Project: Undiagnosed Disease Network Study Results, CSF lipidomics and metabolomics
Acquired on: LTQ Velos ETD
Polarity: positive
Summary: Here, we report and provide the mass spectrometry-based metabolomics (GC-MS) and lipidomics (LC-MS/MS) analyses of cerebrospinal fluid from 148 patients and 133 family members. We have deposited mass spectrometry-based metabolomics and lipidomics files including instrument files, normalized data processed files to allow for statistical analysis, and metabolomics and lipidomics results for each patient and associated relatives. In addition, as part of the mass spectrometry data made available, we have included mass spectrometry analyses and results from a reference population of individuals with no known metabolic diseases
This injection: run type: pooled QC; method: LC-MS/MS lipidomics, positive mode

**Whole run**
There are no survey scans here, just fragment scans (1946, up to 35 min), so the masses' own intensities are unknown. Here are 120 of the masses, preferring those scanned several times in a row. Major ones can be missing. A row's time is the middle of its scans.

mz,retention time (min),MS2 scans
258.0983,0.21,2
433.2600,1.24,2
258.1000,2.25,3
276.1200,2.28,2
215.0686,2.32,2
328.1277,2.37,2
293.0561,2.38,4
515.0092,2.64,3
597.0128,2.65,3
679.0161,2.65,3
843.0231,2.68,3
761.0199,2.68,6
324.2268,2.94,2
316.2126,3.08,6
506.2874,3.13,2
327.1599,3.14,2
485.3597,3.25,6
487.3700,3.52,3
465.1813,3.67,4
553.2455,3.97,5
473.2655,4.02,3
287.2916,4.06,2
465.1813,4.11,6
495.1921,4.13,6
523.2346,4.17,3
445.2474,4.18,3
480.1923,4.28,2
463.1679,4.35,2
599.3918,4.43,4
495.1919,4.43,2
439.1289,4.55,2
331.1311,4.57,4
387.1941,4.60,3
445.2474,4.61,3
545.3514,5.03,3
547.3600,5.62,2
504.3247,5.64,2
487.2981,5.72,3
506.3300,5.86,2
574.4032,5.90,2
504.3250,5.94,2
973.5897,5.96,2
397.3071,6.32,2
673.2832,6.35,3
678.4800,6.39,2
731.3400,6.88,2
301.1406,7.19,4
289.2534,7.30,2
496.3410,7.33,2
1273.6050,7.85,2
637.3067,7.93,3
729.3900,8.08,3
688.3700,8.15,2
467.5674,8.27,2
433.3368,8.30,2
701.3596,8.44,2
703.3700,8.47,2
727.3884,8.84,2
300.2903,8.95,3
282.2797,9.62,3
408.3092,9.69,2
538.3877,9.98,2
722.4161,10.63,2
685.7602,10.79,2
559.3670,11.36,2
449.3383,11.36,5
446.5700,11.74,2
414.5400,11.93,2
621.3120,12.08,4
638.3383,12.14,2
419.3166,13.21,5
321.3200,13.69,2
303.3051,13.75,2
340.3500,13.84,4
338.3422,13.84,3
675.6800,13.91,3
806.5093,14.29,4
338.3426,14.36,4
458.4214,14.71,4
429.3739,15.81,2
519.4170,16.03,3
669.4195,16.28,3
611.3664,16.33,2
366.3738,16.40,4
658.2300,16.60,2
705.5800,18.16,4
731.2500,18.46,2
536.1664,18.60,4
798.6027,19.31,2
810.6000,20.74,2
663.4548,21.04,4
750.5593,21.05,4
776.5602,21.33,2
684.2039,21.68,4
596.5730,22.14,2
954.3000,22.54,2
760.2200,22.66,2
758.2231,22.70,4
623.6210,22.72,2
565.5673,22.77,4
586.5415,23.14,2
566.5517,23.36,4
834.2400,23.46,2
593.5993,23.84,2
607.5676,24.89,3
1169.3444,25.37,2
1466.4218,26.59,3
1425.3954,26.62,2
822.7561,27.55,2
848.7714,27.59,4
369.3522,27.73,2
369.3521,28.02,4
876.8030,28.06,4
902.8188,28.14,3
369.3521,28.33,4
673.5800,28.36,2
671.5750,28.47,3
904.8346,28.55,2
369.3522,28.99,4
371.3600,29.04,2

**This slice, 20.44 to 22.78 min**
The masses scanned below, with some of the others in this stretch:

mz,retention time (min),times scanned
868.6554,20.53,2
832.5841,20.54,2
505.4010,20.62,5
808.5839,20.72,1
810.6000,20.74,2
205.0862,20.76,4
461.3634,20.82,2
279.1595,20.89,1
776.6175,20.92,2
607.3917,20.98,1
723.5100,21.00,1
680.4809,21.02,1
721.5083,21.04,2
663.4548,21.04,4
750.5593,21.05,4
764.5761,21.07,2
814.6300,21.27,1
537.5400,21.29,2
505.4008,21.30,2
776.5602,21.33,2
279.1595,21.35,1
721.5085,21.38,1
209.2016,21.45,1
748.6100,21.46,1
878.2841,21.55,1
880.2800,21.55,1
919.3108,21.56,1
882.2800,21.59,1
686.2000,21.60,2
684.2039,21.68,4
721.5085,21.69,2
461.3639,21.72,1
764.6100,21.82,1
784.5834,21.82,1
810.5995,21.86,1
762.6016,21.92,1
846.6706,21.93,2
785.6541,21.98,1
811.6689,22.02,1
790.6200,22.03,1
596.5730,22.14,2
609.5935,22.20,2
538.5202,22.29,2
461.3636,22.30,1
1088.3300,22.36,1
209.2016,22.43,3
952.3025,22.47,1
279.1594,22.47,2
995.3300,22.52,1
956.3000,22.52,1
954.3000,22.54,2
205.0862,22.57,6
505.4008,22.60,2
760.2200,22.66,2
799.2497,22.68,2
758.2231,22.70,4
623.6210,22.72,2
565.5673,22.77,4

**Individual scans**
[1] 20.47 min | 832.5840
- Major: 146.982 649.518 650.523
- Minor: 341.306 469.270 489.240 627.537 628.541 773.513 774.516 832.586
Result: Best ion formula, uncertain: C46H84NNaO8P+. (p = 0.77). Likely class: Glycerophospholipids.
Peaks:
- 146.982: C2H5NaO4P+
- 341.306: C21H41O3+
- 489.240: C25H39NaO6P+
- 627.537: C41H71O4+
- 773.513: C43H75NaO8P+ (C3H9N lost)
- 832.586: C46H84NNaO8P+ (precursor)

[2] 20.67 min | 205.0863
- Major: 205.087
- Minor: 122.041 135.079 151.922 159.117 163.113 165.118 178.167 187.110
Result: Best ion formula, uncertain: C12H13O3+. This scan alone may not settle the call.

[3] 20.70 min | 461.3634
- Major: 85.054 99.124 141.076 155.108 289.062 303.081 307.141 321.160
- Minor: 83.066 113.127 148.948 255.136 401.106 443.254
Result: Composition C29H49O4+; not identified further. This scan alone may not settle the call. Much of the strong signal is not assigned to this ion.

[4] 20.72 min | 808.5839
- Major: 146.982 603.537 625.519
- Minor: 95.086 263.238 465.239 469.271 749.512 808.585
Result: Best ion formula, uncertain: C44H84NNaO8P+. (p = 0.77). Likely class: Glycerophospholipids.
Peaks:
- 146.982: C2H5NaO4P+
- 465.239: C23H39NaO6P+
- 603.537: C39H71O4+
- 749.512: C41H75NaO8P+ (C3H9N lost)
- 808.585: C44H84NNaO8P+ (precursor)

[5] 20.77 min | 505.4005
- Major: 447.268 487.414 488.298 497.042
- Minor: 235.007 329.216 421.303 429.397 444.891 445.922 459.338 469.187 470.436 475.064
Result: Best ion formula, uncertain: C30H53N2O4+. This scan alone may not settle the call. Much of the strong signal is not assigned to this ion.

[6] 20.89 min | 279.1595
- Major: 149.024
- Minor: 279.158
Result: Ion C16H23O4+, likely [M+H]+ of C16H22O4; structure open. (p = 0.73). Likely class: Benzene and substituted derivatives. This scan alone may not settle the call.
Candidates for C16H22O4 [M+H]+, with the chance of each:
- Dibutyl phthalate, CCCCOC(=O)c1ccccc1C(=O)OCCCC 25%
- Octyl hydrogen phthalate, CCCCCCCCOC(=O)c1ccccc1C(=O)O 7%
- Diisobutyl phthalate, CC(C)COC(=O)c1ccccc1C(=O)OCC(C)C 7%
- other 61%
Peaks:
- 149.024: C8H5O3+
- 279.158: C16H23O4+ (precursor)

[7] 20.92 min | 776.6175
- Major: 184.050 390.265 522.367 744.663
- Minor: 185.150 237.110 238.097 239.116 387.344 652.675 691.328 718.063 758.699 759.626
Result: Composition C43H87NO8P+; not identified further. This scan alone may not settle the call.

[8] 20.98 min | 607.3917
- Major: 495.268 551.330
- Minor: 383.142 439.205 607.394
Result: Ion C38H56O4P+, likely [M+H]+ of C38H55O4P; structure open. (p = 0.88). Likely class: Organic phosphoric acids and derivatives.
Candidates for C38H55O4P [M+H]+, with the chance of each:
- CC(C)(C)c1ccc(OP(=O)(Oc2ccc(C(C)(C)C)cc2C(C)(C)C)Oc2ccc(C(C)(C)C)cc2C(C)(C)C)cc1 (in silico) 16%
- (2-tert-butylphenyl) bis(2,4-ditert-butylphenyl) phosphate, CC(C)(C)c1ccc(OP(=O)(Oc2ccccc2C(C)(C)C)Oc2ccc(C(C)(C)C)cc2C(C)(C)C)c(C(C)(C)C)c1 4%
- other 80%
Peaks:
- 439.205: C26H32O4P+
- 495.268: C30H40O4P+
- 551.330: C34H48O4P+ (C4H8 lost)
- 607.394: C38H56O4P+ (precursor)

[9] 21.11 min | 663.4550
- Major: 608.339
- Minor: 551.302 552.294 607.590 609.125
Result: Composition C42H64O4P+; not identified further. This scan alone may not settle the call. Much of the strong signal is not assigned to this ion.

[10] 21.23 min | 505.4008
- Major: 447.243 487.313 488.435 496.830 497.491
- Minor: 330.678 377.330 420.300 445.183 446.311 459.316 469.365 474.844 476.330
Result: Best ion formula, uncertain: C30H53N2O4+. This scan alone may not settle the call. Much of the strong signal is not assigned to this ion.

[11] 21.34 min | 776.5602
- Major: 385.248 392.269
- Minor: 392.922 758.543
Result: Probably PE 40:5, C45H80NO8P, as [M+H-H2O]+. This scan alone may not settle the call. (p = 0.75)

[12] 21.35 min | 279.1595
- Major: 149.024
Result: Ion C16H23O4+, likely [M+H]+ of C16H22O4; structure open. (p = 0.77). Likely class: Benzene and substituted derivatives.
Candidates for C16H22O4 [M+H]+, with the chance of each:
- Dibutyl phthalate, CCCCOC(=O)c1ccccc1C(=O)OCCCC 27%
- Diisobutyl phthalate, CC(C)COC(=O)c1ccccc1C(=O)OCC(C)C 6%
- Octyl hydrogen phthalate, CCCCCCCCOC(=O)c1ccccc1C(=O)O 4%
- other 63%
Peaks:
- 149.024: C8H5O3+

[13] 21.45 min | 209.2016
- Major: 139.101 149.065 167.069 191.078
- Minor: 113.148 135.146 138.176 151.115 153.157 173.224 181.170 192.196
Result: Composition C13H25N2+; not identified further. This scan alone may not settle the call. Much of the strong signal is not assigned to this ion.

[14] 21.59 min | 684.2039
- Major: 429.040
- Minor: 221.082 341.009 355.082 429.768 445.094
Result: Reads as siloxane background ion. This scan alone may not settle the call. (p = 0.93)

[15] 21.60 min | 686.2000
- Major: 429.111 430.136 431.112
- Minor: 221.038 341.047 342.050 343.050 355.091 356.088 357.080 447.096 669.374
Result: Reads as siloxane background ion. This scan alone may not settle the call. (p = 0.93)

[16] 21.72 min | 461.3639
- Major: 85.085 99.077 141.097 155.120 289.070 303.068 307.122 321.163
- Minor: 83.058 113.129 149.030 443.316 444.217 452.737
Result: Best ion formula, uncertain: C29H49O4+. This scan alone may not settle the call. Much of the strong signal is not assigned to this ion.

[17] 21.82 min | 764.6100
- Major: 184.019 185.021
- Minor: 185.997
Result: Best ion formula, uncertain: C42H85NO8P+. What was isolated is the M+2 isotope of that ion.

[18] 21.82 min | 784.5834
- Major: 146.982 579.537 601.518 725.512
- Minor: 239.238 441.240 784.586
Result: Best ion formula, uncertain: C42H84NNaO8P+. (p = 0.63). Likely class: Glycerophospholipids.
Peaks:
- 146.982: C2H5NaO4P+
- 441.240: C21H39NaO6P+
- 579.537: C37H71O4+
- 601.518: C37H70NaO4+
- 725.512: C39H75NaO8P+ (C3H9N lost)
- 784.586: C42H84NNaO8P+ (precursor)

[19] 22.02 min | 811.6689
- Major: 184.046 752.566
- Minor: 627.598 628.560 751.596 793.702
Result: Best ion formula, uncertain: C47H92N2O6P+. This scan alone may not settle the call. Much of the strong signal is not assigned to this ion.

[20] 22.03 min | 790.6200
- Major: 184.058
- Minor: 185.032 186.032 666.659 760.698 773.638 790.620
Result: Best ion formula, uncertain: C47H84NO8+.
Peaks:
- 185.032: C7H7NO5+•
- 790.620: C47H84NO8+ (precursor)

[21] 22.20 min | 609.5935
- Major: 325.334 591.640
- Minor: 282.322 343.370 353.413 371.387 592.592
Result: Composition C38H77N2O3+; not identified further. This scan alone may not settle the call. Much of the strong signal is not assigned to this ion.

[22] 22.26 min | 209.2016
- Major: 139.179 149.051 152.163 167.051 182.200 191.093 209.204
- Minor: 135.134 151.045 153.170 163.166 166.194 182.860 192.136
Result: Composition C13H25N2+; not identified further. This scan alone may not settle the call. Much of the strong signal is not assigned to this ion.

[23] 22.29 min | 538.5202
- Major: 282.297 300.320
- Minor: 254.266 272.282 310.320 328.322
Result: Best ion formula, uncertain: C34H68NO3+. This scan alone may not settle the call. Much of the strong signal is not assigned to this ion.

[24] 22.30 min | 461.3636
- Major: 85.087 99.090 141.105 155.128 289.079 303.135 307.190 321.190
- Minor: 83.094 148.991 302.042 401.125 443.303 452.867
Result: Best ion formula, uncertain: C29H49O4+. This scan alone may not settle the call. Much of the strong signal is not assigned to this ion.

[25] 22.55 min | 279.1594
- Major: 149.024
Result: Ion C16H23O4+, likely [M+H]+ of C16H22O4; structure open. (p = 0.79). Likely class: Benzene and substituted derivatives.
Candidates for C16H22O4 [M+H]+, with the chance of each:
- Dibutyl phthalate, CCCCOC(=O)c1ccccc1C(=O)OCCCC 27%
- Diisobutyl phthalate, CC(C)COC(=O)c1ccccc1C(=O)OCC(C)C 8%
- Octyl hydrogen phthalate, CCCCCCCCOC(=O)c1ccccc1C(=O)O 7%
- other 58%
Peaks:
- 149.024: C8H5O3+

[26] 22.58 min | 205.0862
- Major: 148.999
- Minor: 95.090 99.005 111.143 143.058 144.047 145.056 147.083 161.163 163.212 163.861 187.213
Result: Composition C12H13O3+; not identified further. This scan alone may not settle the call. Much of the strong signal is not assigned to this ion.

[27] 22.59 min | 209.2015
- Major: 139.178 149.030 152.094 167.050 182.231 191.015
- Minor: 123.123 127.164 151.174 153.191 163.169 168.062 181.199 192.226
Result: Composition C13H25N2+; not identified further. This scan alone may not settle the call. Much of the strong signal is not assigned to this ion.

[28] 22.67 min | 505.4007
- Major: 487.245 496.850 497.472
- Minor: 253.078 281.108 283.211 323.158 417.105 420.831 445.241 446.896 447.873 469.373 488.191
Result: Best ion formula, uncertain: C30H53N2O4+. This scan alone may not settle the call. Much of the strong signal is not assigned to this ion.

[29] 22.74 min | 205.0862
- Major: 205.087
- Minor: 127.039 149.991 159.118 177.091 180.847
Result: Composition C12H13O3+; not identified further.

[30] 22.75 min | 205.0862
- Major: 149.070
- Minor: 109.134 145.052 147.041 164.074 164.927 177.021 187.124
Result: Composition C12H13O3+; not identified further. This scan alone may not settle the call. Much of the strong signal is not assigned to this ion.

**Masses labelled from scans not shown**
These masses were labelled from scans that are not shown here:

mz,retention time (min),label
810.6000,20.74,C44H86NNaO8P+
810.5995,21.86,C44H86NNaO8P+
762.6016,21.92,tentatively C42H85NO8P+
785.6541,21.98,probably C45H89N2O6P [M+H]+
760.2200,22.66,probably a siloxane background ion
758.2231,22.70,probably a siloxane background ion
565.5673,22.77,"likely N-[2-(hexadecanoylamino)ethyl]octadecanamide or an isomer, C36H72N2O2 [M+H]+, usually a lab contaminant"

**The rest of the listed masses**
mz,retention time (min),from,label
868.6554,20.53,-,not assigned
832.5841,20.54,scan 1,tentatively C46H84NNaO8P+
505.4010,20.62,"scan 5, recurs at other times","tentatively C30H53N2O4+ (the spectrum may be mixed) (perhaps background, or a peak's tail)"
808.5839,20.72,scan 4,tentatively C44H84NNaO8P+
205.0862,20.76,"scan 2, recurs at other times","tentatively C12H13O3+ (perhaps background, or a peak's tail)"
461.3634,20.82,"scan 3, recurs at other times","probably C29H49O4+ (the spectrum may be mixed) (perhaps background, or a peak's tail)"
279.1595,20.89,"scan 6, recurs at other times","probably C16H22O4 [M+H]+ (perhaps background, or a peak's tail)"
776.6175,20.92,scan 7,probably C43H87NO8P+
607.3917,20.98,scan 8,probably C38H55O4P [M+H]+
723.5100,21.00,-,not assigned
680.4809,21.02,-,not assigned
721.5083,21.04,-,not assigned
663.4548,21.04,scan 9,probably C42H64O4P+ (the spectrum may be mixed)
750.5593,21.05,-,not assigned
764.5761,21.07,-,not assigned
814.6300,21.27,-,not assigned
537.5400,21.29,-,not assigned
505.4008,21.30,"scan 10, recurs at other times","tentatively C30H53N2O4+ (the spectrum may be mixed) (perhaps background, or a peak's tail)"
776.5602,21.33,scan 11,"likely PE 40:5, C45H80NO8P [M+H-H2O]+"
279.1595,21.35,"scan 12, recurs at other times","probably C16H22O4 [M+H]+ (perhaps background, or a peak's tail)"
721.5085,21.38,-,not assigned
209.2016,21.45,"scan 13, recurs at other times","probably C13H25N2+ (the spectrum may be mixed) (perhaps background, or a peak's tail)"
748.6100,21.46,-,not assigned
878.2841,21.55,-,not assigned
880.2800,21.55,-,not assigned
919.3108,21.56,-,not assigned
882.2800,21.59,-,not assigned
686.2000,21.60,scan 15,probably a siloxane background ion
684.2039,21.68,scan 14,probably a siloxane background ion
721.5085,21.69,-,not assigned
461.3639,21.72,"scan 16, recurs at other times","tentatively C29H49O4+ (the spectrum may be mixed) (perhaps background, or a peak's tail)"
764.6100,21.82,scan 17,perhaps an isotope peak of C42H85NO8P+
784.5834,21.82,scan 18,tentatively C42H84NNaO8P+
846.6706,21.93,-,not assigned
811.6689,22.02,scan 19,tentatively C47H92N2O6P+ (the spectrum may be mixed)
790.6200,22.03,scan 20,tentatively C47H84NO8+
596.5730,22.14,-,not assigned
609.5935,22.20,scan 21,probably C38H77N2O3+ (the spectrum may be mixed)
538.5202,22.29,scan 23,tentatively C34H68NO3+ (the spectrum may be mixed)
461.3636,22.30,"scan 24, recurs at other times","tentatively C29H49O4+ (the spectrum may be mixed) (perhaps background, or a peak's tail)"
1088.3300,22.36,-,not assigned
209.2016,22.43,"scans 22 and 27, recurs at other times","probably C13H25N2+ (the spectrum may be mixed) (perhaps background, or a peak's tail)"
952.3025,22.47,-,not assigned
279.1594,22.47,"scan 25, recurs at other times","probably C16H22O4 [M+H]+ (perhaps background, or a peak's tail)"
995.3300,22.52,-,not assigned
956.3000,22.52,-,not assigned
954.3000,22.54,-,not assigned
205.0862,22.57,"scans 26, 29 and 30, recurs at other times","probably C12H13O3+ (the spectrum may be mixed) (perhaps background, or a peak's tail)"
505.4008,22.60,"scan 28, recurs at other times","tentatively C30H53N2O4+ (the spectrum may be mixed) (perhaps background, or a peak's tail)"
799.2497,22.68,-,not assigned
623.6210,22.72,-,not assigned